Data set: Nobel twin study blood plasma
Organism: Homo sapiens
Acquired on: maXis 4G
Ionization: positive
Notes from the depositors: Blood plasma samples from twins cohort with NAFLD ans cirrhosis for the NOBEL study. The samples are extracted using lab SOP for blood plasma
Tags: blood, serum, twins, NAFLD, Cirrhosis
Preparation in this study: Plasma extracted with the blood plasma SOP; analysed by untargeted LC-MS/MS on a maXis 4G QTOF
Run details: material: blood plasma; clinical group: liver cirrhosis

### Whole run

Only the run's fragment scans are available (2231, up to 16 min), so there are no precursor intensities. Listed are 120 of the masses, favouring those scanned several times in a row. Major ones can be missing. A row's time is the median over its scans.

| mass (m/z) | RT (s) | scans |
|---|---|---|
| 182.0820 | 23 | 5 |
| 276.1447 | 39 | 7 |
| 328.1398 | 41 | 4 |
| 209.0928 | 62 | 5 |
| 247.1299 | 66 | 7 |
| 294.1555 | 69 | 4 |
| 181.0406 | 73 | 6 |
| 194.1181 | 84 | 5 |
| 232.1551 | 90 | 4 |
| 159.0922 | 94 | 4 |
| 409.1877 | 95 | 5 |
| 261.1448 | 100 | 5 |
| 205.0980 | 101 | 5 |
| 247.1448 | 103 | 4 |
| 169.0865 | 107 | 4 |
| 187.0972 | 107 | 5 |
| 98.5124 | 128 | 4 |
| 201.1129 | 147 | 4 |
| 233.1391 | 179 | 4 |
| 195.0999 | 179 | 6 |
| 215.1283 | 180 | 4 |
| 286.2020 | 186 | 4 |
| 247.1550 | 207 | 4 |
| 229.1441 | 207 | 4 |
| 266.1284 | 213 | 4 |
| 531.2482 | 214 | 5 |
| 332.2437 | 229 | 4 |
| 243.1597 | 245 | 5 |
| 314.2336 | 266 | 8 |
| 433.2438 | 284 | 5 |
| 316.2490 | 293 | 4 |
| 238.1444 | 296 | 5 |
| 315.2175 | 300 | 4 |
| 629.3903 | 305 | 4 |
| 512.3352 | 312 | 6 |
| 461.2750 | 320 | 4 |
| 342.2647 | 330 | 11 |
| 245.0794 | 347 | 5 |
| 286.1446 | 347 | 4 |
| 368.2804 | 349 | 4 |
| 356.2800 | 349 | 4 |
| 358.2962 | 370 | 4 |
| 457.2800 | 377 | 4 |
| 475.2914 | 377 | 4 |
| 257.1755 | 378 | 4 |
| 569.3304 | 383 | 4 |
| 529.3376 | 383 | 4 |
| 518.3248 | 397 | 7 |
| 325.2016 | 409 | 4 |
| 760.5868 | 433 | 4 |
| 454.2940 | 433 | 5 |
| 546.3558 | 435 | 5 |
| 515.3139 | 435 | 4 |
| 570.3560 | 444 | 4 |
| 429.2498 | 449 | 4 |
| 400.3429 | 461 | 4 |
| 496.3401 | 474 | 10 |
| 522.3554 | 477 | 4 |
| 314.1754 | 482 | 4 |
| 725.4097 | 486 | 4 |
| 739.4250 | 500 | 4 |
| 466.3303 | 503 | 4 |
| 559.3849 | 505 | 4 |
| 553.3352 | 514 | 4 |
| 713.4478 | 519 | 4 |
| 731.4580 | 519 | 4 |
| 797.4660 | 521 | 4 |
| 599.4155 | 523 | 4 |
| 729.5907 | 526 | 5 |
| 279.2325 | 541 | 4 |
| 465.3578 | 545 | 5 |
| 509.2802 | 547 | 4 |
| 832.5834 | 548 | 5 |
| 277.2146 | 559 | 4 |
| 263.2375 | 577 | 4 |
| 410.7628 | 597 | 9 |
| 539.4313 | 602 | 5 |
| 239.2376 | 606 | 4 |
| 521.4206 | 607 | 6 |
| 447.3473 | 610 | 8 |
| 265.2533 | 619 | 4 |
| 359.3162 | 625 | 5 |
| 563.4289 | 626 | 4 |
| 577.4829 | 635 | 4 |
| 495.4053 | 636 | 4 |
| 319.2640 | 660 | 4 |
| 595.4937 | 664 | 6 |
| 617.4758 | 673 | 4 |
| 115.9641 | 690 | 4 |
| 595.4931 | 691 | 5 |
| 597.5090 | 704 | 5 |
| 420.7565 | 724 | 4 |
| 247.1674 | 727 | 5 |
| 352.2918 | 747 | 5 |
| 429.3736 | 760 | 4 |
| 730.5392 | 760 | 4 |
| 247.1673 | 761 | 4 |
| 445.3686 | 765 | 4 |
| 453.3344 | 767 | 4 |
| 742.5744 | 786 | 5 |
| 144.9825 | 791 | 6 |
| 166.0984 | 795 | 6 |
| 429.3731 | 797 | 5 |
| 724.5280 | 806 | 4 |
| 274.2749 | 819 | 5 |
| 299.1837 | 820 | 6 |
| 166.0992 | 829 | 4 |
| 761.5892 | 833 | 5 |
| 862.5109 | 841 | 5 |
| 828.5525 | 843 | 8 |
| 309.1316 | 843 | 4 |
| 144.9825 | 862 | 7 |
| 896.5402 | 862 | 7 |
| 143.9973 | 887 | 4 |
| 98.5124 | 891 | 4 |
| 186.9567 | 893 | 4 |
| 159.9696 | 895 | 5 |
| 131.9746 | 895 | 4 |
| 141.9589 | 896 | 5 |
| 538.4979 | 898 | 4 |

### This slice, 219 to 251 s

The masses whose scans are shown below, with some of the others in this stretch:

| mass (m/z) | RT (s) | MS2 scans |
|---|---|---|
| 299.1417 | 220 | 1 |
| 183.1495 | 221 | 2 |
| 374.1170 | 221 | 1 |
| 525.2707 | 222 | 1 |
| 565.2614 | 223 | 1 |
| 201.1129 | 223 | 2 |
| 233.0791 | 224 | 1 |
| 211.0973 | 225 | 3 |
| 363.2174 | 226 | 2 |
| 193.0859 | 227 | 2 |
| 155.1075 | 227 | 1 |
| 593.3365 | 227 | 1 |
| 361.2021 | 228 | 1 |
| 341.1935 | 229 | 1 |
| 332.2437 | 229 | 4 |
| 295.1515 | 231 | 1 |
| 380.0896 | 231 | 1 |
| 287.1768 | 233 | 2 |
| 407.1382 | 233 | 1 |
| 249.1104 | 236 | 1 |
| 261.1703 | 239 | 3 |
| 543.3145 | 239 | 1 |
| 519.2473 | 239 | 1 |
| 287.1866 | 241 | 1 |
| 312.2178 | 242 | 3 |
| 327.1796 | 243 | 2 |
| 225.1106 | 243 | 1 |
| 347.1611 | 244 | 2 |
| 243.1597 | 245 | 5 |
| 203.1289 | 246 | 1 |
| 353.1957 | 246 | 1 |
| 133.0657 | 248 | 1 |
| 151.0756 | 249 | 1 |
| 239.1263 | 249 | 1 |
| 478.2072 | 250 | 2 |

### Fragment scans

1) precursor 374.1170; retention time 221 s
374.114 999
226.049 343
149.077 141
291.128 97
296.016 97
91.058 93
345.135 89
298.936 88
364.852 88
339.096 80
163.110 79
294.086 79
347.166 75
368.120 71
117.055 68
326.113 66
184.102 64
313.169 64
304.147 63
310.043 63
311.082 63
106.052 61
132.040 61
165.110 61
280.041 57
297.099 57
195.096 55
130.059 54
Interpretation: Losses from the precursor: CH4S to 326.113. Low-mass fragments fit 117.055 C5H9O3+.

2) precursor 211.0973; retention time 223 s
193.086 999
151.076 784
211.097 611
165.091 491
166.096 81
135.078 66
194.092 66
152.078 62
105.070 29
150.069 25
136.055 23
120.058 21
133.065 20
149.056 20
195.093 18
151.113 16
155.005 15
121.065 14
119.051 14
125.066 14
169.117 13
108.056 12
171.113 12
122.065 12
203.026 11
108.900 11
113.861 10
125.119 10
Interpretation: Composition C11H15O4+; not identified further. Likely class: Phenylpropanoic acids.
Assigned peaks:
- 151.076 C9H11O2+ loss of C2H4O2
- 165.091 C10H13O2+ loss of CH2O2
- 193.086 C11H13O3+ loss of H2O
- 211.097 C11H15O4+ (precursor)

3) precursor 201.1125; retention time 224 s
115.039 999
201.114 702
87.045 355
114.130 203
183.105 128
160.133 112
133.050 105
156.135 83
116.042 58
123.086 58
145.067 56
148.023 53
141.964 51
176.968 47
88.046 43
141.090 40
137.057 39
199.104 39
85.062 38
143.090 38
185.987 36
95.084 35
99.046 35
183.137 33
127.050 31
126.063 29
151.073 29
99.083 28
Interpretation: Composition C10H17O4+; not identified further.
Assigned peaks:
- 87.045 C4H7O2+
- 115.039 C5H7O3+ loss of C5H10O
- 133.050 C5H9O4+ loss of C5H8
- 201.114 C10H17O4+ (precursor)

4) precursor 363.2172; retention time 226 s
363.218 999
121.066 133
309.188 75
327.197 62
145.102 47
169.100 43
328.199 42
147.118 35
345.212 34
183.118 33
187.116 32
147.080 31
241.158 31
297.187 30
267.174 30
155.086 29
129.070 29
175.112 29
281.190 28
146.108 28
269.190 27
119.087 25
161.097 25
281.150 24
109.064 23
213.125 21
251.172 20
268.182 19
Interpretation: Level 3: C21H30O5 | [M+H]+ | Hydrocortisone or isomer | CC12CCC(=O)C=C1CCC1C2C(O)CC2(C)C1CCC2(O)C(=O)CO. Class: Steroids and steroid derivatives.
Assigned peaks:
- 109.064 C7H9O+
- 121.066 C8H9O+
- 145.102 C11H13+
- 147.080 C10H11O+
- 161.097 C11H13O+
- 175.112 C12H15O+
- 183.118 C14H15+
- 241.158 C17H21O+
- 267.174 C19H23O+
- 269.190 C19H25O+ loss of C2H6O4
- 281.190 C20H25O+
- 297.187 C20H25O2+
- 309.188 C21H25O2+ loss of 3 H2O
- 327.197 C21H27O3+ loss of 2 H2O
- 363.218 C21H31O5+ (precursor)

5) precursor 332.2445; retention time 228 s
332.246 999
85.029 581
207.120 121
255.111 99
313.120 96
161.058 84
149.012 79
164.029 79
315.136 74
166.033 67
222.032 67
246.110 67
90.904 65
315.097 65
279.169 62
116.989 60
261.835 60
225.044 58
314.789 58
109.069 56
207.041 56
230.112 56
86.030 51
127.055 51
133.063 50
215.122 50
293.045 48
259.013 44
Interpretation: Ion formula probably C17H34NO5+. This scan alone may not settle the call.

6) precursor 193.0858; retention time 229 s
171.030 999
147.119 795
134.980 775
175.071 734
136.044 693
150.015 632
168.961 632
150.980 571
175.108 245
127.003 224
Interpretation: Ion formula probably C11H13O3+. This scan alone may not settle the call. Some main peaks are unassigned, so the spectrum may be mixed.

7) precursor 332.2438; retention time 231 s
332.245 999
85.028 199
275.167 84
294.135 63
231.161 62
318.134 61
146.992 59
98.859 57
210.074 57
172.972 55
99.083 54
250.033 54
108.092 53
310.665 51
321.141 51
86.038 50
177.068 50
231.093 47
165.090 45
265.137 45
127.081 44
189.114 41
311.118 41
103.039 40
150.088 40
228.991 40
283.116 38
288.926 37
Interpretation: Ion formula probably C17H34NO5+.

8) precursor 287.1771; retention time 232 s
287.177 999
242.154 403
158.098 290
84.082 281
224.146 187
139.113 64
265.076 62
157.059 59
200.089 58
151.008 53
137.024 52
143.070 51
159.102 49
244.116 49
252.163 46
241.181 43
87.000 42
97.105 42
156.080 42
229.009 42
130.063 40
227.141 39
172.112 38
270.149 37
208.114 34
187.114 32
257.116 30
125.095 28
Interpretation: Ion formula probably C17H23N2O2+.
Assigned peaks:
- 84.082 C5H10N+
- 156.080 C11H10N+
- 158.098 C11H12N+
- 172.112 C12H14N+
- 242.154 C16H20NO+ loss of CH3NO
- 252.163 C17H20N2+•
- 270.149 C17H20NO2+ loss of NH3
- 287.177 C17H23N2O2+ (precursor)

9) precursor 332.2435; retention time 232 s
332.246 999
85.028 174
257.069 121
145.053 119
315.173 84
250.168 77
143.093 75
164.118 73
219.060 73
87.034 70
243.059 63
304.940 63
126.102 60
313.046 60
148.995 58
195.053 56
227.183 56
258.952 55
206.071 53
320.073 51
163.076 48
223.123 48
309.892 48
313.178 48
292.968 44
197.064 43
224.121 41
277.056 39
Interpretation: Ion formula probably C17H34NO5+. This scan alone may not settle the call.

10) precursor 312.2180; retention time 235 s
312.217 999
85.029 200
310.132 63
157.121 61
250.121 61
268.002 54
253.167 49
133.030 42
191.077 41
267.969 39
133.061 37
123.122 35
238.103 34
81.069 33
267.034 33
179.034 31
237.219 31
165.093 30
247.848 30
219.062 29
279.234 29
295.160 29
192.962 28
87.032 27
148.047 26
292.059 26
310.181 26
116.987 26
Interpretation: Ion formula probably C17H30NO4+.

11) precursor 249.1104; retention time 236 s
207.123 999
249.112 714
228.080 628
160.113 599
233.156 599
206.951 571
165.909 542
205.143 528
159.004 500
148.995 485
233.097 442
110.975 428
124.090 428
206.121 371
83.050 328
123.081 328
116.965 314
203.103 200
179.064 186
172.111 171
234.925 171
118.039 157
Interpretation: Low-mass fragments fit 123.081 C8H11O+, 118.039 C6H4N3+, 83.050 C5H7O+.

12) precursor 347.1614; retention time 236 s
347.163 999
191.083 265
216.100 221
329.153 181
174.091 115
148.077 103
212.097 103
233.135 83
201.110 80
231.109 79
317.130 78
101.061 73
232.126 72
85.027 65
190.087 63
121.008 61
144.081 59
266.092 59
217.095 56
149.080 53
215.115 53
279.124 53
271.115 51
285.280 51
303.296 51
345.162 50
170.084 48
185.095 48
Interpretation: Likely formula C18H22N2O5 ([M+H]+, ion C18H23N2O5+). This scan alone may not settle the call.
Assigned peaks:
- 101.061 C5H9O2+
- 144.081 C10H10N+
- 148.077 C9H10NO+
- 170.084 C11H10N2+•
- 174.091 C11H12NO+
- 190.087 C11H12NO2+
- 191.083 C10H11N2O2+
- 266.092 C12H14N2O5+•
- 279.124 C15H19O5+ loss of C3H4N2
- 329.153 C18H21N2O4+ loss of H2O
- 347.163 C18H23N2O5+ (precursor)

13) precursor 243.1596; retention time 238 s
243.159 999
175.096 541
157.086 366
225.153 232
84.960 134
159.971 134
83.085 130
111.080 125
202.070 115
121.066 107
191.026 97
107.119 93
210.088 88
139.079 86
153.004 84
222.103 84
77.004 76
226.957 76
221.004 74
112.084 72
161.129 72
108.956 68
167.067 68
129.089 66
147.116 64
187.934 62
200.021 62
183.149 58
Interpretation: Ion formula probably C13H23O4+.

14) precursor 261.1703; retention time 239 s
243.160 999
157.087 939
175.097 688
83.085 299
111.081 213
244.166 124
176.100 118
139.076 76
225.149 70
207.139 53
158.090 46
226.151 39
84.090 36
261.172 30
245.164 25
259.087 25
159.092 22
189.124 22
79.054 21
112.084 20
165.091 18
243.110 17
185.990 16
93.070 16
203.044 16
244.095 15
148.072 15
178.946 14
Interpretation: Likely formula C13H24O5 ([M+H]+, ion C13H25O5+). Likely class: Hydroxy acids and derivatives.
Structure candidates for C13H24O5 [M+H]+, most likely first:
- CC(C)(CO)COC(=O)CCCCCCC(=O)O (in silico) 0.12
- 8-(5-hydroxypentoxy)-8-oxooctanoic acid, O=C(O)CCCCCCC(=O)OCCCCCO 0.06
- other 0.82
Assigned peaks:
- 83.085 C6H11+
- 111.081 C7H11O+
- 139.076 C8H11O2+
- 157.087 C8H13O3+
- 175.097 C8H15O4+ loss of C5H10O
- 207.139 C13H19O2+ loss of 3 H2O
- 225.149 C13H21O3+ loss of 2 H2O
- 243.160 C13H23O4+ loss of H2O
- 261.172 C13H25O5+ (precursor)

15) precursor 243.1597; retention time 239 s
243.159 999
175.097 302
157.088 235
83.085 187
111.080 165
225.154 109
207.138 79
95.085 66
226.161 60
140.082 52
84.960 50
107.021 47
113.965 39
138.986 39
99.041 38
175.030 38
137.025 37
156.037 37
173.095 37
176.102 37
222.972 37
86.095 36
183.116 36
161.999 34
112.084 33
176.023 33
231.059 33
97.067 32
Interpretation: Losses from the precursor: 2 H2O to 207.138, C5H8 to 175.097. Low-mass fragments fit 95.085 C7H11+, 83.085 C6H11+.

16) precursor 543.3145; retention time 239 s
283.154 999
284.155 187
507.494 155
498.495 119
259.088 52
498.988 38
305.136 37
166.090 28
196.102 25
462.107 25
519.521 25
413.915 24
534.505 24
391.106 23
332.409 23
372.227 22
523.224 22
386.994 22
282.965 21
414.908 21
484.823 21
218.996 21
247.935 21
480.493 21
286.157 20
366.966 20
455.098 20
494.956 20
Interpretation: Comes out with scan 14, and the two masses fit one molecule, C13H24O5, as [M+H]+ there and [2M+Na]+ here. That would make the ion C26H48NaO10+.

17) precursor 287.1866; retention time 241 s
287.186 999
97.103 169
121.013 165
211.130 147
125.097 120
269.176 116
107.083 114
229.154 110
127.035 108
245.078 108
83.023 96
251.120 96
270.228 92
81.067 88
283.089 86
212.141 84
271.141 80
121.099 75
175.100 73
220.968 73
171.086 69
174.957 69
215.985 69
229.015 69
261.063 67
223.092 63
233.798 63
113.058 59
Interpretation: Losses from the precursor: H2O to 269.176. Low-mass fragments fit 125.097 C8H13O+.

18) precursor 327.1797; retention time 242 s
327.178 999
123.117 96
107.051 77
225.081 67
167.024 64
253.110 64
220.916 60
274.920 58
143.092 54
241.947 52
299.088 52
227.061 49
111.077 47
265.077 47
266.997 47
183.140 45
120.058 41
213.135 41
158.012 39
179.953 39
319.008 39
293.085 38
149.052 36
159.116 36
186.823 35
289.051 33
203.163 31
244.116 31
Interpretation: Low-mass fragments fit 159.116 C12H15+, 123.117 C9H15+.

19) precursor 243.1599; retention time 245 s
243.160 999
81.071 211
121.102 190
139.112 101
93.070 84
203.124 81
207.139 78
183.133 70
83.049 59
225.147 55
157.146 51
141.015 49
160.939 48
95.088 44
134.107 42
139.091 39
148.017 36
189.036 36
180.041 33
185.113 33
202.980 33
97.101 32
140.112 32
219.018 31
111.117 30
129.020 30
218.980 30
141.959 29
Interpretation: Composition C13H23O4+; not identified further.

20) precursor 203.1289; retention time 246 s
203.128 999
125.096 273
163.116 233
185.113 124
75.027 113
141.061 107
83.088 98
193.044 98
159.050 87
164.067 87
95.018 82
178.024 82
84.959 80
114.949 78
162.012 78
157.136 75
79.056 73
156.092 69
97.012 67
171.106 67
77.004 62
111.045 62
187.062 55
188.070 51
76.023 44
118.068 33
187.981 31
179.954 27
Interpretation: Composition C10H19O4+; not identified further. This scan alone may not settle the call.

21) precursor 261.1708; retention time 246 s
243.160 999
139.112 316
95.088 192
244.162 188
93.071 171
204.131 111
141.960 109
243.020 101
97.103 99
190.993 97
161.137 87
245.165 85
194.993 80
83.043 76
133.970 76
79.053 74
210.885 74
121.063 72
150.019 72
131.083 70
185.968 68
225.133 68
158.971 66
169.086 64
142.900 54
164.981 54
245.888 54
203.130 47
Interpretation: Ion formula probably C13H25O5+. Another ion of the same compound would help confirm this.
Assigned peaks:
- 79.053 C6H7+
- 139.112 C9H15O+
- 243.160 C13H23O4+ loss of H2O

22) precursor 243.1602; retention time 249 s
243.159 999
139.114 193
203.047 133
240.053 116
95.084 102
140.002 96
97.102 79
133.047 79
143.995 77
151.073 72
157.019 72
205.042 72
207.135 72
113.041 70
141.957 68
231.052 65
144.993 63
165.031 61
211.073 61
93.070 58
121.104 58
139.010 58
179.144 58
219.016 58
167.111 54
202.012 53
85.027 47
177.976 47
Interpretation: Composition C13H23O4+; not identified further. This scan alone may not settle the call.

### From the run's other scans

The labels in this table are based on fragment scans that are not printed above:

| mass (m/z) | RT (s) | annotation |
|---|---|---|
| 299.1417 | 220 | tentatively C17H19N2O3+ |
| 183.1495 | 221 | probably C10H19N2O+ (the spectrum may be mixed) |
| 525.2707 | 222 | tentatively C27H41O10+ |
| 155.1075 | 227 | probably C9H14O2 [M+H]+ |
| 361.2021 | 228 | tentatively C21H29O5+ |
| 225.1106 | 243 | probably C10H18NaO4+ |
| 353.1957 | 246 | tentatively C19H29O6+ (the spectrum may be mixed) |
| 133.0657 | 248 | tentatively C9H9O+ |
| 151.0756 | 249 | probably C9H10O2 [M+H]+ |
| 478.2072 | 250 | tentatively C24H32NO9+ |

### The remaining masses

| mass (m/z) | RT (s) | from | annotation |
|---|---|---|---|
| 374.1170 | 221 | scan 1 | unknown |
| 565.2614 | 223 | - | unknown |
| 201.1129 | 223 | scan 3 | C10H17O4+ |
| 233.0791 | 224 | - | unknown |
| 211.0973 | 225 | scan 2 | C11H15O4+ |
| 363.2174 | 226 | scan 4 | tentatively Hydrocortisone or an isomer, C21H30O5 [M+H]+ |
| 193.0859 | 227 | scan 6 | tentatively C11H13O3+ (the spectrum may be mixed) |
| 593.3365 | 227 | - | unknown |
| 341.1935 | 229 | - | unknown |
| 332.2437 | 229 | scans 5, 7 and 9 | tentatively C17H34NO5+ |
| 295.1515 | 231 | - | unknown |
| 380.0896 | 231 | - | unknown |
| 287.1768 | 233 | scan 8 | tentatively C17H23N2O2+ |
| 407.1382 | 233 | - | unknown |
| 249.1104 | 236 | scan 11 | unknown |
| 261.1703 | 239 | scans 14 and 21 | probably C13H24O5 [M+H]+ |
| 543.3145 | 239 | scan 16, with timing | probably [2M+Na]+ of the molecule that gives 261.1703 (C13H24O5) |
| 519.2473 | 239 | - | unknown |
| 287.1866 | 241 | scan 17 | unknown |
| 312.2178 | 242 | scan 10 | tentatively C17H30NO4+ |
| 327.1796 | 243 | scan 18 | unknown |
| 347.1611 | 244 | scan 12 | probably C18H22N2O5 [M+H]+ |
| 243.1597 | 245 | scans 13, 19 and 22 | tentatively C13H23O4+ |
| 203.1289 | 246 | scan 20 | probably C10H19O4+ |
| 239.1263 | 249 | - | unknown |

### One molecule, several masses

- At 239 s, 2 masses probably come from one molecule, C13H24O5: 261.1703 [M+H]+ and 543.3145 [2M+Na]+.